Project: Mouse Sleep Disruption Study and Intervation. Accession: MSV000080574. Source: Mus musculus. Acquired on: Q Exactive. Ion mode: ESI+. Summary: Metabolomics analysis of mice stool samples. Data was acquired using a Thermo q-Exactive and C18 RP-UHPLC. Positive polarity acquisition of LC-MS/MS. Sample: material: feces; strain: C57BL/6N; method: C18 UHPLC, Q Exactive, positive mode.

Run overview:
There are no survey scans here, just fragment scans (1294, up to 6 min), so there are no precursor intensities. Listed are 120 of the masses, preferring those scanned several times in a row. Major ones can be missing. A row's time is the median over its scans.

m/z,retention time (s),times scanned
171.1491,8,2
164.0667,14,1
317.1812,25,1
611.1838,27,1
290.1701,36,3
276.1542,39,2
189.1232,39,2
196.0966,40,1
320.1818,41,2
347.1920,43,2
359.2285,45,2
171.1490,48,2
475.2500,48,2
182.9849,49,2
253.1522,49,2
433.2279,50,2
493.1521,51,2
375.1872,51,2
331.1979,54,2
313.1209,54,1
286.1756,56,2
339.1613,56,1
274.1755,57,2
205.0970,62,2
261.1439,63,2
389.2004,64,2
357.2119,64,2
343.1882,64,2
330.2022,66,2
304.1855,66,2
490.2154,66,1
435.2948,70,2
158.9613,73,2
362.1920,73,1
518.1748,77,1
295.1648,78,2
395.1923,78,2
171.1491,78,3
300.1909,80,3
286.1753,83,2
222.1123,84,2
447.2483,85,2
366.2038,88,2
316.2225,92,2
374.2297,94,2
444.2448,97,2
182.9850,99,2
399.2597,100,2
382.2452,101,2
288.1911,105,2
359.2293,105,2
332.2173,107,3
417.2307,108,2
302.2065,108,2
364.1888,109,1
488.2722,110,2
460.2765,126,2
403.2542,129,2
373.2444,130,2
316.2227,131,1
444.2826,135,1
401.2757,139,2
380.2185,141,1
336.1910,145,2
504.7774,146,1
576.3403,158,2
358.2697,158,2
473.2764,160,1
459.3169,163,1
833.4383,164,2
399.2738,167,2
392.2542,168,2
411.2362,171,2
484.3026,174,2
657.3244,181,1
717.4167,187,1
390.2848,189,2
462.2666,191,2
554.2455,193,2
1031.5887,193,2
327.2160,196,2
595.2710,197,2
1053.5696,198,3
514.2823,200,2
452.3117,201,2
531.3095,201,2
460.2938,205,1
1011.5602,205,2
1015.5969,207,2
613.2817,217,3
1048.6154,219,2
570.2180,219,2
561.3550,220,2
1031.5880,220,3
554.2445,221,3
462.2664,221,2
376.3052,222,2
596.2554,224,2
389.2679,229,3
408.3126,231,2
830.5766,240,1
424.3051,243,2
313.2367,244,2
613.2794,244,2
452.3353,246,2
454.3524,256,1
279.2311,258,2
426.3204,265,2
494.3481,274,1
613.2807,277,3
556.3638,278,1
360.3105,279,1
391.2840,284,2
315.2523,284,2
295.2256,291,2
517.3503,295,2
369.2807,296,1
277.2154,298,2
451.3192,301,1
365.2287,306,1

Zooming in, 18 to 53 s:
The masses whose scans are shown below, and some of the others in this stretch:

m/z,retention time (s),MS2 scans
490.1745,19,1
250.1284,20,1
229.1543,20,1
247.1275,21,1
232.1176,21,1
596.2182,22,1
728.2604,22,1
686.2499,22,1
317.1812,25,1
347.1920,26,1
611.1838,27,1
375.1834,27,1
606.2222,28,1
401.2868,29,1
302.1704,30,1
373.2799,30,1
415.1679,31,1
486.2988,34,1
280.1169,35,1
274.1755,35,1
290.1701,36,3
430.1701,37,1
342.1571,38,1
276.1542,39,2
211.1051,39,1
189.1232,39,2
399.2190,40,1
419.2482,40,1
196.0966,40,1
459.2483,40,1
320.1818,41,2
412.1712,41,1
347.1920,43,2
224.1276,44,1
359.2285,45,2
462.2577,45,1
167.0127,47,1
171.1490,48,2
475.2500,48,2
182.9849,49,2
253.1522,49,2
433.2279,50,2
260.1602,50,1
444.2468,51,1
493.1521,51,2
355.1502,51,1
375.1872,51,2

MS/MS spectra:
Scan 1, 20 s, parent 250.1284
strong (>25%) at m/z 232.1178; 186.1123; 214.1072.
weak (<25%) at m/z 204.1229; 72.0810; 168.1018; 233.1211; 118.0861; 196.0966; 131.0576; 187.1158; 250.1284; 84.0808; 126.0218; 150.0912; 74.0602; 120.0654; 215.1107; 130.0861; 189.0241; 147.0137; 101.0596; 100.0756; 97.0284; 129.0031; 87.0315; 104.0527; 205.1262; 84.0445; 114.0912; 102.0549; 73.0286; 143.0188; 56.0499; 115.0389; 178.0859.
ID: Ion formula C10H20NO6+; adduct and structure open. (p = 1.00). Class: Carboxylic acids and derivatives.
Fragment ions: 72.0810 C4H10N+; 74.0602 C3H8NO+; 84.0808 C5H10N+; 118.0861 C5H12NO2+; 120.0654 C4H10NO3+; 130.0861 C6H12NO2+; 150.0912 C9H12NO+; 168.1018 C9H14NO2+; 186.1123 C9H16NO3+; 196.0966 C10H14NO3+; 204.1229 C9H18NO4+; 214.1072 C10H16NO4+; 232.1178 C10H18NO5+; 250.1284 C10H20NO6+ precursor

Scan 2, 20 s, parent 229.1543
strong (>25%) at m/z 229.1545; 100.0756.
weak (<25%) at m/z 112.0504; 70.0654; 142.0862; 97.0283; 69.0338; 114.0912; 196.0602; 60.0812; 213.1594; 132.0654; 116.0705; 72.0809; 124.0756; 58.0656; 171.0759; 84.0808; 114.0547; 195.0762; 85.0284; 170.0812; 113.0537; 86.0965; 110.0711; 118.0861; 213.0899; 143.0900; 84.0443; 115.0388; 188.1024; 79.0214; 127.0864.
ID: Ion formula C11H21N2O3+; adduct and structure open. (p = 0.99).
Chance of each structure: C[N+](C)(C)CCC(=O)N1CCCC1C(=O)O as [M]+ (in silico): 0.15; Tmap, CC(C(=O)N1CCCC1C(=O)[O-])[N+](C)(C)C as [M]+: 0.04; none of these: 0.81
Fragment ions: 58.0656 C3H8N+; 60.0812 C3H10N+; 69.0338 C4H5O+; 70.0654 C4H8N+; 72.0809 C4H10N+; 84.0808 C5H10N+; 97.0283 C5H5O2+; 100.0756 C5H10NO+; 114.0912 C6H12NO+; 116.0705 C5H10NO2+; 124.0756 C7H10NO+; 132.0654 C5H10NO3+; 142.0862 C7H12NO2+; 171.0759 C7H11N2O3+; 229.1545 C11H21N2O3+ precursor

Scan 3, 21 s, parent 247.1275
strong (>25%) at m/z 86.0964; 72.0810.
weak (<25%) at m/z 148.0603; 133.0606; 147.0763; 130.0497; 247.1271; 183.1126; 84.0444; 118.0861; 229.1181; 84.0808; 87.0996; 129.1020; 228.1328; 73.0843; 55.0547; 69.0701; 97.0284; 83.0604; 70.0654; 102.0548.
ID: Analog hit: Leu-Glu | CC(C)CC(N)C(=O)NC(CCC(=O)O)C(=O)O | [M+H]+ | delta -14.0157 | -CH2. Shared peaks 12, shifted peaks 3. Likely C10H18N2O5, observed as [M+H]+. Treat the relationship as a lead only.
Fragment ions: 55.0547 C4H7+; 69.0701 C5H9+; 70.0654 C4H8N+; 72.0810 C4H10N+; 84.0444 C4H6NO+; 84.0808 C5H10N+; 86.0964 C5H12N+; 102.0548 C4H8NO2+; 118.0861 C5H12NO2+; 129.1020 C6H13N2O+; 130.0497 C5H8NO3+; 133.0606 C4H9N2O3+; 147.0763 C5H11N2O3+; 148.0603 C5H10NO4+; 229.1181 C10H17N2O4+; 247.1271 C10H19N2O5+ precursor

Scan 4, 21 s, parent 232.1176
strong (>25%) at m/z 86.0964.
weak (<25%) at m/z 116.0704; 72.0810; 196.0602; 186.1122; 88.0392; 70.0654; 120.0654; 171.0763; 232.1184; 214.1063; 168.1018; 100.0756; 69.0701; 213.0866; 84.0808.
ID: Ion formula C10H18NO5+; adduct and structure open. (p = 1.00). Class: Carboxylic acids and derivatives.
Fragment ions: 70.0654 C4H8N+; 72.0810 C4H10N+; 86.0964 C5H12N+; 88.0392 C3H6NO2+; 116.0704 C5H10NO2+; 120.0654 C4H10NO3+; 186.1122 C9H16NO3+; 232.1184 C10H18NO5+ precursor

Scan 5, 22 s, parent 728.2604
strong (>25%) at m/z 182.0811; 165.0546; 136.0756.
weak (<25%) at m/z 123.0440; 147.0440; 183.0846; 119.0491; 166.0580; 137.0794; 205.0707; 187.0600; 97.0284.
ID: Unassigned.

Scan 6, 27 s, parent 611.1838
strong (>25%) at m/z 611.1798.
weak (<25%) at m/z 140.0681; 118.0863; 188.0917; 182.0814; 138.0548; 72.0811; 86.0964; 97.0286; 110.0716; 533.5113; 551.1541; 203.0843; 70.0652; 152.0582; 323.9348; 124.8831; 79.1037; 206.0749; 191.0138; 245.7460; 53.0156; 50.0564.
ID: Small ions: 118.0863 C5H12NO2+, 97.0286 C5H5O2+, 86.0964 C5H12N+, 72.0811 C4H10N+, 70.0652 C4H8N+.

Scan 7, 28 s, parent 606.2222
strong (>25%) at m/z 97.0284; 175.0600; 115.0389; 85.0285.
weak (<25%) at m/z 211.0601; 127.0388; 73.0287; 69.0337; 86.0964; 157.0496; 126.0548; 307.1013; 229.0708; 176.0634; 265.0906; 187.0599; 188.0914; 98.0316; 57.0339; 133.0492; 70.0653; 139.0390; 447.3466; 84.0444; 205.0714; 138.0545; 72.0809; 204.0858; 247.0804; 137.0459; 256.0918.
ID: Likely formula C22H36O18 ([M+NH4]+, ion C22H40NO18+). (p = 0.97). Class: Organooxygen compounds.
Fragment ions: 57.0339 C3H5O+; 69.0337 C4H5O+; 73.0287 C3H5O2+; 85.0285 C4H5O2+; 97.0284 C5H5O2+; 115.0389 C5H7O3+; 127.0388 C6H7O3+; 133.0492 C5H9O4+; 139.0390 C7H7O3+; 157.0496 C7H9O4+; 175.0600 C7H11O5+; 187.0599 C8H11O5+; 188.0914 C8H14NO4+; 211.0601 C10H11O5+; 229.0708 C10H13O6+; 265.0906 C10H17O8+; 307.1013 C12H19O9+

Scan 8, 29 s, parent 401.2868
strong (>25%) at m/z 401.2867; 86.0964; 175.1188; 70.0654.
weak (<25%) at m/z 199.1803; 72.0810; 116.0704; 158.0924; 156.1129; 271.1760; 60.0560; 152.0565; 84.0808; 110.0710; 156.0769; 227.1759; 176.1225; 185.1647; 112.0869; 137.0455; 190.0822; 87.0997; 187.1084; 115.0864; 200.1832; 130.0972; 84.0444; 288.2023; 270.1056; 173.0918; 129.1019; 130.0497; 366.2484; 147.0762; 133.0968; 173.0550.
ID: C18H36N6O4, seen as [M+H]+. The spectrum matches leucylisoleucylarginine, CCC(C)C(NC(=O)C(N)CC(C)C)C(=O)NC(CCCN=C(N)N)C(=O)O (MSI level 2). The isomer leucylleucylarginine (CC(C)CC(N)C(=O)NC(CC(C)C)C(=O)NC(CCCN=C(N)N)C(=O)O) fits about as well. Class: Polypeptides.
Fragment ions: 70.0654 C4H8N+; 72.0810 C4H10N+; 84.0444 C4H6NO+; 84.0808 C5H10N+; 86.0964 C5H12N+; 110.0710 C5H8N3+; 112.0869 C5H10N3+; 115.0864 C5H11N2O+; 116.0704 C5H10NO2+; 129.1019 C6H13N2O+; 130.0497 C5H8NO3+; 130.0972 C5H12N3O+; 133.0968 C5H13N2O2+; 137.0455 C5H5N4O+; 156.0769 C6H10N3O2+; 156.1129 C7H14N3O+; 158.0924 C6H12N3O2+; 173.0918 C7H13N2O3+; 175.1188 C6H15N4O2+; 187.1084 C8H15N2O3+; 199.1803 C11H23N2O+; 227.1759 C12H23N2O2+; 271.1760 C12H23N4O3+; 288.2023 C12H26N5O3+; 366.2484 C18H32N5O3+; 401.2867 C18H37N6O4+ precursor

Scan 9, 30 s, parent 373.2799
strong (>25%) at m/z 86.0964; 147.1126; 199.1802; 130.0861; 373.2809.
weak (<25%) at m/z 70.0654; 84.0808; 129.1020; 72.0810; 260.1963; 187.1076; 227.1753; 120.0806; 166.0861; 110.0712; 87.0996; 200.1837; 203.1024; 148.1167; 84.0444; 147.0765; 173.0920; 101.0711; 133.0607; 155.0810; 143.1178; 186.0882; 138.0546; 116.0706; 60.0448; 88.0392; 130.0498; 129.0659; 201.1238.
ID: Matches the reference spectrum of isoleucylisoleucyllysine. Formula C18H36N4O4, ion [M+H]+, structure CCC(C)C(N)C(=O)NC(C(=O)NC(CCCCN)C(=O)O)C(C)CC. No standard was run, so an isomer is possible. Belongs to Organic Polymers / Polypeptides.
Fragment ions: 70.0654 C4H8N+; 72.0810 C4H10N+; 84.0444 C4H6NO+; 84.0808 C5H10N+; 86.0964 C5H12N+; 110.0712 C5H8N3+; 116.0706 C5H10NO2+; 120.0806 C8H10N+; 129.1020 C6H13N2O+; 130.0498 C5H8NO3+; 130.0861 C6H12NO2+; 147.1126 C6H15N2O2+; 199.1802 C11H23N2O+; 227.1753 C12H23N2O2+; 260.1963 C12H26N3O3+; 373.2809 C18H37N4O4+ precursor

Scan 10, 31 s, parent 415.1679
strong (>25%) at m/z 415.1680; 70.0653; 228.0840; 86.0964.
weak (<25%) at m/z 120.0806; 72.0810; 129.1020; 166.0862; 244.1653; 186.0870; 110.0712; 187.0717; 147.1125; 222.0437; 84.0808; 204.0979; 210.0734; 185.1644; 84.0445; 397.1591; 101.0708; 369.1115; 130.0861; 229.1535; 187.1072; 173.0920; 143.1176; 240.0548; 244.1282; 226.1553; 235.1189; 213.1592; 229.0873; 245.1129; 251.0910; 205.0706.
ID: Tentative composition C16H28N2NaO9+. Another ion of the same compound would help confirm this. (p = 0.67).
Fragment ions: 70.0653 C4H8N+; 72.0810 C4H10N+; 84.0445 C4H6NO+; 84.0808 C5H10N+; 86.0964 C5H12N+; 101.0708 C4H9N2O+; 120.0806 C8H10N+; 129.1020 C6H13N2O+; 130.0861 C6H12NO2+; 143.1176 C7H15N2O+; 147.1125 C6H15N2O2+; 166.0862 C9H12NO2+; 173.0920 C7H13N2O3+; 185.1644 C10H21N2O+; 187.1072 C8H15N2O3+; 205.0706 C8H13O6+; 210.0734 C8H13NNaO4+; 213.1592 C11H21N2O2+; 226.1553 C14H21NNa+; 228.0840 C8H15NNaO5+; 229.1535 C11H21N2O3+; 245.1129 C10H17N2O5+; 251.0910 C13H15O5+; 397.1591 C16H26N2NaO8+; 415.1680 C16H28N2NaO9+ precursor

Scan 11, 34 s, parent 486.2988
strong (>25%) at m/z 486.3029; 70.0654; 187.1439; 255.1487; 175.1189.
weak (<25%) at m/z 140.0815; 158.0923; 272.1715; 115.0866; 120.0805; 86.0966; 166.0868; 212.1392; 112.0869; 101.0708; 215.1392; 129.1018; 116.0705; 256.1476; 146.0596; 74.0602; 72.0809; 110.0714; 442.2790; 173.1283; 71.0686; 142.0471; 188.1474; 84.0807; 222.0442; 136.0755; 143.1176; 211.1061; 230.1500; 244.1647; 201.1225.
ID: Small ions: 140.0815 C6H10N3O+, 120.0805 C8H10N+, 116.0705 C5H10NO2+, 115.0866 C5H11N2O+, 101.0708 C4H9N2O+, 86.0966 C5H12N+, 74.0602 C3H8NO+, 72.0809 C4H10N+, 70.0654 C4H8N+. Candidate ion formulas, none certain: C24H44N3O5S+, score 0.17.

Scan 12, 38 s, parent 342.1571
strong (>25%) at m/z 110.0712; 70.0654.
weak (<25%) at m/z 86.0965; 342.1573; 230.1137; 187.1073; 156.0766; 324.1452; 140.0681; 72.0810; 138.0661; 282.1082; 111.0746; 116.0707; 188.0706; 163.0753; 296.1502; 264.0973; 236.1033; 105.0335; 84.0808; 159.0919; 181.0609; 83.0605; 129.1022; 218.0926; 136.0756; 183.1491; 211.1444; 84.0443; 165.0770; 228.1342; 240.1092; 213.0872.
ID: Ion formula C17H20N5O3+; adduct and structure open. (p = 1.00). Class: Carboxylic acids and derivatives.
Fragment ions: 70.0654 C4H8N+; 72.0810 C4H10N+; 86.0965 C5H12N+; 110.0712 C5H8N3+; 116.0707 C5H10NO2+; 138.0661 C6H8N3O+; 156.0766 C6H10N3O2+; 187.1073 C8H15N2O3+; 188.0706 C11H10NO2+; 324.1452 C17H18N5O2+; 342.1573 C17H20N5O3+ precursor

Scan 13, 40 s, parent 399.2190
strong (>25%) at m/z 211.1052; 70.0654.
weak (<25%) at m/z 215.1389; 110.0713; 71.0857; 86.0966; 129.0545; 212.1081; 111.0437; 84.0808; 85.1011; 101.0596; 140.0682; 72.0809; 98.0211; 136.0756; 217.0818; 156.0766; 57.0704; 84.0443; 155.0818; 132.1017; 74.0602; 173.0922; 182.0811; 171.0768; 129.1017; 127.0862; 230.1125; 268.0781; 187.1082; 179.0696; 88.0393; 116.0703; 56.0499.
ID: Small ions: 86.0966 C5H12N+, 85.1011 C6H13+, 84.0808 C5H10N+, 72.0809 C4H10N+, 71.0857 C5H11+, 70.0654 C4H8N+.

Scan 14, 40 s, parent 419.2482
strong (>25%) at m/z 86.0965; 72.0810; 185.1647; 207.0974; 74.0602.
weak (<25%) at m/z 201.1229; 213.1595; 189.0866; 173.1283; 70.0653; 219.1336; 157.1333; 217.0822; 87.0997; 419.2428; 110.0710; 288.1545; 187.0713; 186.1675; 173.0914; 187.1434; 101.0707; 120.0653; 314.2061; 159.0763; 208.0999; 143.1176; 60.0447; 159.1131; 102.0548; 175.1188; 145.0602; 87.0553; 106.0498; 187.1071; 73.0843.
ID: Likely formula C18H34N4O7 ([M+H]+, ion C18H35N4O7+). (p = 0.97). Class: Polypeptides.
Fragment ions: 70.0653 C4H8N+; 72.0810 C4H10N+; 74.0602 C3H8NO+; 86.0965 C5H12N+; 101.0707 C4H9N2O+; 110.0710 C5H8N3+; 120.0653 C4H10NO3+; 157.1333 C8H17N2O+; 159.0763 C6H11N2O3+; 173.0914 C7H13N2O3+; 173.1283 C8H17N2O2+; 185.1647 C10H21N2O+; 187.0713 C7H11N2O4+; 187.1434 C9H19N2O2+; 189.0866 C7H13N2O4+; 201.1229 C9H17N2O3+; 207.0974 C7H15N2O5+; 213.1595 C11H21N2O2+; 217.0822 C8H13N2O5+; 219.1336 C9H19N2O4+; 288.1545 C12H22N3O5+; 314.2061 C15H28N3O4+

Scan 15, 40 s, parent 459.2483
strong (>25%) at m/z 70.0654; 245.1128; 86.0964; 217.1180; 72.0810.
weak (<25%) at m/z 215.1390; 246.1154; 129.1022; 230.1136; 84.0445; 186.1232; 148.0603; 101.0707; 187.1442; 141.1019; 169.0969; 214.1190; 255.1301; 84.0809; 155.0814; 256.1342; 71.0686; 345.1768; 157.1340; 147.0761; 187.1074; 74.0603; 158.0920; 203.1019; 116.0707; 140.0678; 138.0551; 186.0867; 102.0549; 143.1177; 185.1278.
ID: Small ions: 101.0707 C4H9N2O+, 86.0964 C5H12N+, 84.0445 C4H6NO+, 72.0810 C4H10N+, 70.0654 C4H8N+. Candidate ion formulas, none certain: C25H35N2O6+, score 0.37.

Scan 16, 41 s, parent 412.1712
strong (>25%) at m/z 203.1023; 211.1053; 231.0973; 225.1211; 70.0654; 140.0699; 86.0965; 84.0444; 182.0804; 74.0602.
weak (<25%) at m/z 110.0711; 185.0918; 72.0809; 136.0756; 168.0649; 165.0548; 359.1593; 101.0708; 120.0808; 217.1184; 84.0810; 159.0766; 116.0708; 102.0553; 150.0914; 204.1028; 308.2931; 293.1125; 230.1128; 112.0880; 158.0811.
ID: Likely formula C18H25N3O8 ([M+H]+, ion C18H26N3O8+). (p = 0.99).
Chance of each structure for C18H25N3O8 [M+H]+: Thr-Glu-Tyr, CC(O)C(N)C(=O)NC(CCC(=O)O)C(=O)NC(Cc1ccc(O)cc1)C(=O)O: 0.44; none of these: 0.56
Fragment ions: 70.0654 C4H8N+; 72.0809 C4H10N+; 74.0602 C3H8NO+; 84.0444 C4H6NO+; 84.0810 C5H10N+; 86.0965 C5H12N+; 101.0708 C4H9N2O+; 102.0553 C4H8NO2+; 110.0711 C5H8N3+; 116.0708 C5H10NO2+; 120.0808 C8H10N+; 136.0756 C8H10NO+; 140.0699 C7H10NO2+; 150.0914 C9H12NO+; 158.0811 C7H12NO3+; 159.0766 C6H11N2O3+; 165.0548 C9H9O3+; 168.0649 C8H10NO3+; 182.0804 C9H12NO3+; 185.0918 C8H13N2O3+; 203.1023 C8H15N2O4+; 217.1184 C9H17N2O4+; 230.1128 C9H16N3O4+; 231.0973 C9H15N2O5+; 293.1125 C14H17N2O5+; 359.1593 C16H25NO8+•

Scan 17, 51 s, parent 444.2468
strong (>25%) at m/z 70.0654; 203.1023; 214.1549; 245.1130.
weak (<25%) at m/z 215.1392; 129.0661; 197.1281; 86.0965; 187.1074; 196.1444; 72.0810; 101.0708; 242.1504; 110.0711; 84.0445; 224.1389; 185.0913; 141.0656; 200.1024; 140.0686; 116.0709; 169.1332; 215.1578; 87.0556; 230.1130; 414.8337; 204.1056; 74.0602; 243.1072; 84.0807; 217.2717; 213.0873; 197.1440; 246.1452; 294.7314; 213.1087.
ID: Likely formula C19H33N5O7 ([M+H]+, ion C19H34N5O7+). (p = 0.96). Class: Polypeptides.
Fragment ions: 70.0654 C4H8N+; 72.0810 C4H10N+; 84.0445 C4H6NO+; 86.0965 C5H12N+; 101.0708 C4H9N2O+; 110.0711 C5H8N3+; 129.0661 C5H9N2O2+; 185.0913 C8H13N2O3+; 187.1074 C8H15N2O3+; 196.1444 C10H18N3O+; 197.1281 C10H17N2O2+; 203.1023 C8H15N2O4+; 214.1549 C10H20N3O2+; 215.1392 C10H19N2O3+; 224.1389 C11H18N3O2+; 242.1504 C11H20N3O3+; 245.1130 C10H17N2O5+

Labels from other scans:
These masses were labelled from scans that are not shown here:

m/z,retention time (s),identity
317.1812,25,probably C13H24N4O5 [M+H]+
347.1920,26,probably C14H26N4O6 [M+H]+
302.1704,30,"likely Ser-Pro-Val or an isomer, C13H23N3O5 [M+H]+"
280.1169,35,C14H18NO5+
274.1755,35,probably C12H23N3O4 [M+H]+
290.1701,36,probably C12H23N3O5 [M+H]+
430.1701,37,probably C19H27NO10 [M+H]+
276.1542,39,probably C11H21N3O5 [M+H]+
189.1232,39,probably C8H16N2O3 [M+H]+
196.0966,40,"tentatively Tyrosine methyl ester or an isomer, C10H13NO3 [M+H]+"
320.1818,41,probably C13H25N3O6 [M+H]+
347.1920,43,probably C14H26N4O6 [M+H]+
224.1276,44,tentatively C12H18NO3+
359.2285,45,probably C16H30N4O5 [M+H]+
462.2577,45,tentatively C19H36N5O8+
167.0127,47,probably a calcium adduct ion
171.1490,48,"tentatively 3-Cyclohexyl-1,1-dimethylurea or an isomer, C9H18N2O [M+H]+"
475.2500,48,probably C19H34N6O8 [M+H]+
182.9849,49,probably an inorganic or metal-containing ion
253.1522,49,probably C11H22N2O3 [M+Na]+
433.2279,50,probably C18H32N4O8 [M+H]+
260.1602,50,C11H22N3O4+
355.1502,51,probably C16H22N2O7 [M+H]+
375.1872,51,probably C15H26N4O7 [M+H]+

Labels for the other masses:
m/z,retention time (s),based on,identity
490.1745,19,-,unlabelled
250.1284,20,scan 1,C10H20NO6+
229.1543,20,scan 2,C11H21N2O3+
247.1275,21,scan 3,probably C10H18N2O5 [M+H]+
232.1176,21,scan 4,C10H18NO5+
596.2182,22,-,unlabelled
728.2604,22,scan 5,unlabelled
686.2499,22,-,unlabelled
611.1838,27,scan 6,unlabelled
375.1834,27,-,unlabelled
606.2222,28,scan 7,probably C22H36O18 [M+NH4]+
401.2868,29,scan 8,"putatively leucylisoleucylarginine or an isomer, C18H36N6O4 [M+H]+"
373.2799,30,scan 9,"putatively isoleucylisoleucyllysine or an isomer, C18H36N4O4 [M+H]+"
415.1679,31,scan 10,tentatively C16H28N2NaO9+
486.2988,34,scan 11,unlabelled
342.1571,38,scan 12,C17H20N5O3+
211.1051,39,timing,probably [M+Na]+ of the molecule that gives 189.1232 (C8H16N2O3)
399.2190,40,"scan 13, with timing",probably [2M+Na]+ of the molecule that gives 189.1232 (C8H16N2O3)
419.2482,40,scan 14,probably C18H34N4O7 [M+H]+
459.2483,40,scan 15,unlabelled
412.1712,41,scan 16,probably C18H25N3O8 [M+H]+
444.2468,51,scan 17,probably C19H33N5O7 [M+H]+
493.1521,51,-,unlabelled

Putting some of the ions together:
- At 39 s, 3 masses probably come from one molecule, C8H16N2O3: 189.1232 [M+H]+, 211.1051 [M+Na]+ and 399.2190 [2M+Na]+.